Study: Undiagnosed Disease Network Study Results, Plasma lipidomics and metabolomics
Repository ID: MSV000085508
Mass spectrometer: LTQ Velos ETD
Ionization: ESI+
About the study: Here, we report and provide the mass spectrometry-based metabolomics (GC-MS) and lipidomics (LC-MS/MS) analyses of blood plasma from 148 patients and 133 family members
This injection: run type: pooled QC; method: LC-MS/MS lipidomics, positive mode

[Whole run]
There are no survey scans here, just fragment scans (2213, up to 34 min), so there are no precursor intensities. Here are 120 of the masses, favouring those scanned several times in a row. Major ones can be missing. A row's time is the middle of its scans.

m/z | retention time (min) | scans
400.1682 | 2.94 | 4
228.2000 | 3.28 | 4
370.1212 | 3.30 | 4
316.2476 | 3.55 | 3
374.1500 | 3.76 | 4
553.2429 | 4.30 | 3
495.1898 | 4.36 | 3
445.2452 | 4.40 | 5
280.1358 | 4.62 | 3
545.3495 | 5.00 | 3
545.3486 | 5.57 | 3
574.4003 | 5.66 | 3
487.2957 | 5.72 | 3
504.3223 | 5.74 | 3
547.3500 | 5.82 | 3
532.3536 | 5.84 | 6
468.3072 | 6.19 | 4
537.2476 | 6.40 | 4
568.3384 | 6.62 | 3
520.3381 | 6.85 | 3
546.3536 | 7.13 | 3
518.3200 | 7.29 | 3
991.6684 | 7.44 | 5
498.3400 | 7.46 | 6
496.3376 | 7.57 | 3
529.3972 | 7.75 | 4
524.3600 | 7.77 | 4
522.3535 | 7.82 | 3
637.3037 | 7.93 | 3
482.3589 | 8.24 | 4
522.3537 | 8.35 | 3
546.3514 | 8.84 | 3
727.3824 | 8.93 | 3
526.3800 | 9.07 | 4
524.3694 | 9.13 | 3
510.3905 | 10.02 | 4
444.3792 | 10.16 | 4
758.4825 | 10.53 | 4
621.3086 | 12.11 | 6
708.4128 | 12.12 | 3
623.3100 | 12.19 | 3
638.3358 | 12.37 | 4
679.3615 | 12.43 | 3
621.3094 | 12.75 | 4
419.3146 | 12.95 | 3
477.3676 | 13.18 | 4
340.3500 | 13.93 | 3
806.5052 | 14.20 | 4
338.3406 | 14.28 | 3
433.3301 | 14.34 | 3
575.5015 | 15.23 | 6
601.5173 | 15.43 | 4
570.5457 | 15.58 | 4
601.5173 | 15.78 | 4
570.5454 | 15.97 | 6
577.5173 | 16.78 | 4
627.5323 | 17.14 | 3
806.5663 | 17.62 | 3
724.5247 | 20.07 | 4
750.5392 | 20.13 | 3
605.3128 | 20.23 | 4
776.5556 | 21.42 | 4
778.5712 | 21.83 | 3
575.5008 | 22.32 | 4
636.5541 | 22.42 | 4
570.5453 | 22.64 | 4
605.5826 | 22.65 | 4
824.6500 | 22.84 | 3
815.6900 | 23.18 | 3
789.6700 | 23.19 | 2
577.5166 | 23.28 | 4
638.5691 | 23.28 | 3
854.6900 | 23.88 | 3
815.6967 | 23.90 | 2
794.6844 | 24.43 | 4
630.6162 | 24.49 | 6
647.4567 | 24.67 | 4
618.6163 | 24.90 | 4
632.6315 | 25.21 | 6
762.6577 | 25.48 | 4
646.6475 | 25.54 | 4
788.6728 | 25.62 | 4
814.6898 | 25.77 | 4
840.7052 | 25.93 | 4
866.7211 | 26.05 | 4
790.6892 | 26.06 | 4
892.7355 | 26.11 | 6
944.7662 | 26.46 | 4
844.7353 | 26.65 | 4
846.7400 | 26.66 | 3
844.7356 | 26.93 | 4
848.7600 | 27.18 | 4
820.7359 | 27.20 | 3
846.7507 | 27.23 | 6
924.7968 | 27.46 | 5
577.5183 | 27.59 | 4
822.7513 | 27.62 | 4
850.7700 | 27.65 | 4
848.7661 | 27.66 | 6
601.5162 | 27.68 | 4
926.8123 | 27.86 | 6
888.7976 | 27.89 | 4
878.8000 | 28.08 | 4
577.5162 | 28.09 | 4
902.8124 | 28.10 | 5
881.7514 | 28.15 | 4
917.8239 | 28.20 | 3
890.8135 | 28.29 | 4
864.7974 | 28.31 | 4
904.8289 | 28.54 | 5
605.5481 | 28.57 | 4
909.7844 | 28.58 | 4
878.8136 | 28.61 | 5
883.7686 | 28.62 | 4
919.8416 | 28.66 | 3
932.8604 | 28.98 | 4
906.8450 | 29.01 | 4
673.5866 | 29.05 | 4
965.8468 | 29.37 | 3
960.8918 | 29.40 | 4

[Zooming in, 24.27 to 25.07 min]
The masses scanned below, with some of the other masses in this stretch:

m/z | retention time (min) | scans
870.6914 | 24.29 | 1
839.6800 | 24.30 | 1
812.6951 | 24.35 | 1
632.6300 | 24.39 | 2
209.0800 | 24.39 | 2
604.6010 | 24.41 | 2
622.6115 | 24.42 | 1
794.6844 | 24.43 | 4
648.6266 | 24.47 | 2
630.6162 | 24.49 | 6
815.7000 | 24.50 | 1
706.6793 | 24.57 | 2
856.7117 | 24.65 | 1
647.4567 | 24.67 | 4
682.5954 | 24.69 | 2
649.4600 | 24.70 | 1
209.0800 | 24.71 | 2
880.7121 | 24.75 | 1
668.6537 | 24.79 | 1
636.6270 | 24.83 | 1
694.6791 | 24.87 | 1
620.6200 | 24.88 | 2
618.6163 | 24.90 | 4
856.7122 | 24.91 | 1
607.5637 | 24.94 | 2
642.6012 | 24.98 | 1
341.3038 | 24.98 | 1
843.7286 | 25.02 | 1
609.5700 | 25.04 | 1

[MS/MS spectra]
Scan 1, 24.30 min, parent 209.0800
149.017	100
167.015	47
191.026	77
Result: Ion formula probably C11H13O4+. This scan alone may not settle the call. Much of the strong signal is not assigned to this ion.

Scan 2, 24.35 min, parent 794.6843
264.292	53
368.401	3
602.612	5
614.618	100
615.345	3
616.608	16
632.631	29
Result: Ion formula C48H92NO7+; adduct and structure open. This scan alone may not settle the call.

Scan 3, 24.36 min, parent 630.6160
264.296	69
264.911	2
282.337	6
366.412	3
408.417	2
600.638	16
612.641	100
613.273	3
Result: Ion formula C42H80NO2+; adduct and structure open. This scan alone may not settle the call. Much of the strong signal is not assigned to this ion.

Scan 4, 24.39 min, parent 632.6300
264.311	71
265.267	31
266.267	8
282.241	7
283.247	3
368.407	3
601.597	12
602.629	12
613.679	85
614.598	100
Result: Ion formula C42H82NO2+; adduct and structure open. This scan alone may not settle the call. Much of the strong signal is not assigned to this ion.

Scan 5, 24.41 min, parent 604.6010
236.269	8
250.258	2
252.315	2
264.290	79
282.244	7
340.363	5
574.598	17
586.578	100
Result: Ion formula probably C40H78NO2+. This scan alone may not settle the call. Much of the strong signal is not assigned to this ion.

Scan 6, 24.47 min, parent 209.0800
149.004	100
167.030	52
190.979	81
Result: Ion formula probably C11H13O4+. Much of the strong signal is not assigned to this ion.

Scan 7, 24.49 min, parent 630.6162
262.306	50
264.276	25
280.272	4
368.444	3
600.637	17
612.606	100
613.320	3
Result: Likely formula C42H81NO3 ([M+H-H2O]+, ion C42H80NO2+). This scan alone may not settle the call. Estimated probability 0.75.
Assigned peaks: 612.606 C42H78NO+

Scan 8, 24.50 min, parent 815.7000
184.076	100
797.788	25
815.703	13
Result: Tentatively the lipid PE-Cer 45:1;O2 (C47H95N2O6P, [M+H]+). This scan alone may not settle the call. Estimated probability 0.62.

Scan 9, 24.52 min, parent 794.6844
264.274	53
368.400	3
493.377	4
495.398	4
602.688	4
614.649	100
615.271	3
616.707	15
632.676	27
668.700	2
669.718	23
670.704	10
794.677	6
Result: Ion formula probably C48H92NO7+. This scan alone may not settle the call.

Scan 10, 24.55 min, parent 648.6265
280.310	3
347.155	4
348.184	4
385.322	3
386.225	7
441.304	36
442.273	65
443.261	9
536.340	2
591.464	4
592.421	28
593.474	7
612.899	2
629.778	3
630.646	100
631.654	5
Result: Appears at about the same time as scan 7, and the two masses fit one molecule, C42H81NO3, as [M+H-H2O]+ there and [M+H]+ here. The ion is then C42H82NO3+.

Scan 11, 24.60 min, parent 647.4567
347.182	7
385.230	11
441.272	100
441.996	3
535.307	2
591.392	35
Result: Ion formula C42H64O3P+; adduct and structure open. This scan alone may not settle the call.

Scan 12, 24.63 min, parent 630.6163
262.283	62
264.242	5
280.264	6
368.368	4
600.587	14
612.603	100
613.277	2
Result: Ion formula probably C42H80NO2+. This scan alone may not settle the call.

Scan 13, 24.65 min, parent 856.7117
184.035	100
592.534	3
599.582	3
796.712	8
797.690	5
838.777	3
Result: Ion formula probably C50H99NO7P+. This scan alone may not settle the call.

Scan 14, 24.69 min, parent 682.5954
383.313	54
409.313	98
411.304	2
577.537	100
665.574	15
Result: Ion formula C41H80NO6+; adduct and structure open.

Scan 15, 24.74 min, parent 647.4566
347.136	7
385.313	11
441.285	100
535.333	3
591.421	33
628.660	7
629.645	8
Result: Ion formula C42H64O3P+; adduct and structure open. This scan alone may not settle the call.

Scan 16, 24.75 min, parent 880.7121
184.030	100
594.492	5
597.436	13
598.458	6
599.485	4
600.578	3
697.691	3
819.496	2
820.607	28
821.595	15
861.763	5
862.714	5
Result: Tentatively the lipid PC O-44:4 (C52H98NO7P, [M+H]+). This scan alone may not settle the call. Estimated probability 0.66.
Assigned peaks: 598.458 C34H65NO5P+

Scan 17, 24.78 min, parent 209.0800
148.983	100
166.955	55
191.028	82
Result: Ion formula probably C11H13O4+. Much of the strong signal is not assigned to this ion.

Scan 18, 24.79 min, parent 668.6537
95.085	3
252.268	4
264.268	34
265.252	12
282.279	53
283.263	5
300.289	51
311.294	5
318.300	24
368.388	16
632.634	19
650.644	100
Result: Likely the lipid Cer 42:0;O3 (C42H85NO4, [M+H]+). Estimated probability 0.72.
Assigned peaks: 650.644 C42H84NO3+; 632.634 C42H82NO2+; 368.388 C24H50NO+; 318.300 C18H40NO3+; 311.294 C20H39O2+; 300.289 C18H38NO2+; 283.263 C18H35O2+; 282.279 C18H36NO+; 265.252 C18H33O+; 264.268 C18H34N+

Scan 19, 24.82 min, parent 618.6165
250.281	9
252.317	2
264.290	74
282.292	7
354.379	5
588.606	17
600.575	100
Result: Ion formula C41H80NO2+; adduct and structure open. This scan alone may not settle the call. Much of the strong signal is not assigned to this ion.

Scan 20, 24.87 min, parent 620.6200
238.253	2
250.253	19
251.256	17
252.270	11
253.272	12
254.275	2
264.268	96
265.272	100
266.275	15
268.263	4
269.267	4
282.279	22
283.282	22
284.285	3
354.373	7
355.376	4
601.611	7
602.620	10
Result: Ion formula probably C41H80NO2+. The selected precursor is its M+2 isotope peak.

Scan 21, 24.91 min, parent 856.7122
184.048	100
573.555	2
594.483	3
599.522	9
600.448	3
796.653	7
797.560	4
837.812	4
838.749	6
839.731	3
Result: Ion formula probably C50H99NO7P+. This scan alone may not settle the call.

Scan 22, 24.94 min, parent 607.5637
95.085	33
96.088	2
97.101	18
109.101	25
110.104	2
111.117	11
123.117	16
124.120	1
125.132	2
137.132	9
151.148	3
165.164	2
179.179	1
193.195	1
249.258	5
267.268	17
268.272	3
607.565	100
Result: Ion formula C39H75O4+; adduct and structure open. Estimated probability 1.00. Class: Glycerolipids.
Assigned peaks: 607.565 precursor; 267.268 C18H35O+; 249.258 C18H33+; 165.164 C12H21+; 151.148 C11H19+; 137.132 C10H17+; 125.132 C9H17+; 123.117 C9H15+; 111.117 C8H15+; 109.101 C8H13+; 97.101 C7H13+; 95.085 C7H11+

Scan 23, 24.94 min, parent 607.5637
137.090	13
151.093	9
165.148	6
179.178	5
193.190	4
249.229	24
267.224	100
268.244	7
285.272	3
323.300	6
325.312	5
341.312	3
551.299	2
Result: Ion formula C39H75O4+; adduct and structure open. This scan alone may not settle the call.

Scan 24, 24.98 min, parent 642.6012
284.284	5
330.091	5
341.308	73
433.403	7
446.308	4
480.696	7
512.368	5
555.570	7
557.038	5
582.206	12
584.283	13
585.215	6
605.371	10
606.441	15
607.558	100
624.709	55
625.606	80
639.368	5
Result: Ion formula probably C39H80NO5+.

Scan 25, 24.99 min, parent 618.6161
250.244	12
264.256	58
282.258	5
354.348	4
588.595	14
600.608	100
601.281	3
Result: Tentatively the lipid Cer 41:1;O2 (C41H81NO3, [M+H-H2O]+). This scan alone may not settle the call. Estimated probability 0.67.
Assigned peaks: 600.608 C41H78NO+

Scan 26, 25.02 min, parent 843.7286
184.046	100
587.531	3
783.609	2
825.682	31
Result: Ion formula probably C49H100N2O6P+. This scan alone may not settle the call.

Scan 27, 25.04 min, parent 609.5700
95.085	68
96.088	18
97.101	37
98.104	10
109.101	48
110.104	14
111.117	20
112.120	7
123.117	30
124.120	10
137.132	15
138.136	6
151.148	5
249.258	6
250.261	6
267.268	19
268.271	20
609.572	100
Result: Small ions: 151.148 C11H19+, 137.132 C10H17+, 123.117 C9H15+, 111.117 C8H15+, 109.101 C8H13+, 97.101 C7H13+, 95.085 C7H11+. Ranked ion formulas (unconfirmed): C41H73N2O+, score 0.14.

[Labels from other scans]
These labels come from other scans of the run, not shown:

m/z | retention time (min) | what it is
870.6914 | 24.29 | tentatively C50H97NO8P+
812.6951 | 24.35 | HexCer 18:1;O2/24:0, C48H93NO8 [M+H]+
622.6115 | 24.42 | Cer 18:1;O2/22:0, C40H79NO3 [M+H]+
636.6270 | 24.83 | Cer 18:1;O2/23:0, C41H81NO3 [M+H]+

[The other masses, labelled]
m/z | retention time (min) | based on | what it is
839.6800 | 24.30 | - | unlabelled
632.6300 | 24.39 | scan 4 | probably C42H82NO2+ (the spectrum may be mixed)
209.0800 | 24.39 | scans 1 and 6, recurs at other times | tentatively C11H13O4+ (the spectrum may be mixed) (perhaps background, or a peak's tail)
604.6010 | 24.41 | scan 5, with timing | probably [M+H-H2O]+ of the molecule that gives 622.6115 (Cer 18:1;O2/22:0)
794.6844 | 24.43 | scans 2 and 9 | probably C48H92NO7+
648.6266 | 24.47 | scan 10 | probably C42H82NO3+
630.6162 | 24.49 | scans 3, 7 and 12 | probably C42H81NO3 [M+H-H2O]+
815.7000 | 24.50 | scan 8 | tentatively PE-Cer 45:1;O2, C47H95N2O6P [M+H]+
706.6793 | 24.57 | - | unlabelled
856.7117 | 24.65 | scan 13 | tentatively C50H99NO7P+
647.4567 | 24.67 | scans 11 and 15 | probably C42H64O3P+
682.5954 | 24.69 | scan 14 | probably C41H80NO6+
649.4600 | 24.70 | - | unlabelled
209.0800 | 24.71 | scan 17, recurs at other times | tentatively C11H13O4+ (the spectrum may be mixed) (perhaps background, or a peak's tail)
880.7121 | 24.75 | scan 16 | tentatively PC O-44:4, C52H98NO7P [M+H]+
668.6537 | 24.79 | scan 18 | likely Cer 42:0;O3, C42H85NO4 [M+H]+
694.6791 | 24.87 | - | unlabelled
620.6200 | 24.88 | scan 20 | perhaps an isotope peak of C41H80NO2+
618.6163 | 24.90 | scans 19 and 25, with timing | probably [M+H-H2O]+ of the molecule that gives 636.6270 (Cer 18:1;O2/23:0)
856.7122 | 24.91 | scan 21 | tentatively C50H99NO7P+
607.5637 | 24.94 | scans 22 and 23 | C39H75O4+
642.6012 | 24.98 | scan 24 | tentatively C39H80NO5+
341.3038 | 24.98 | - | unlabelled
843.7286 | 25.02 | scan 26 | tentatively C49H100N2O6P+
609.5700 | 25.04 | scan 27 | unlabelled

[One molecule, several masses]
- At 24.42 min, 2 masses probably come from one molecule, Cer 18:1;O2/22:0 (C40H79NO3): 622.6115 [M+H]+ and 604.6010 [M+H-H2O]+.
- At 24.83 min, 2 masses probably come from one molecule, Cer 18:1;O2/23:0 (C41H81NO3): 636.6270 [M+H]+ and 618.6163 [M+H-H2O]+.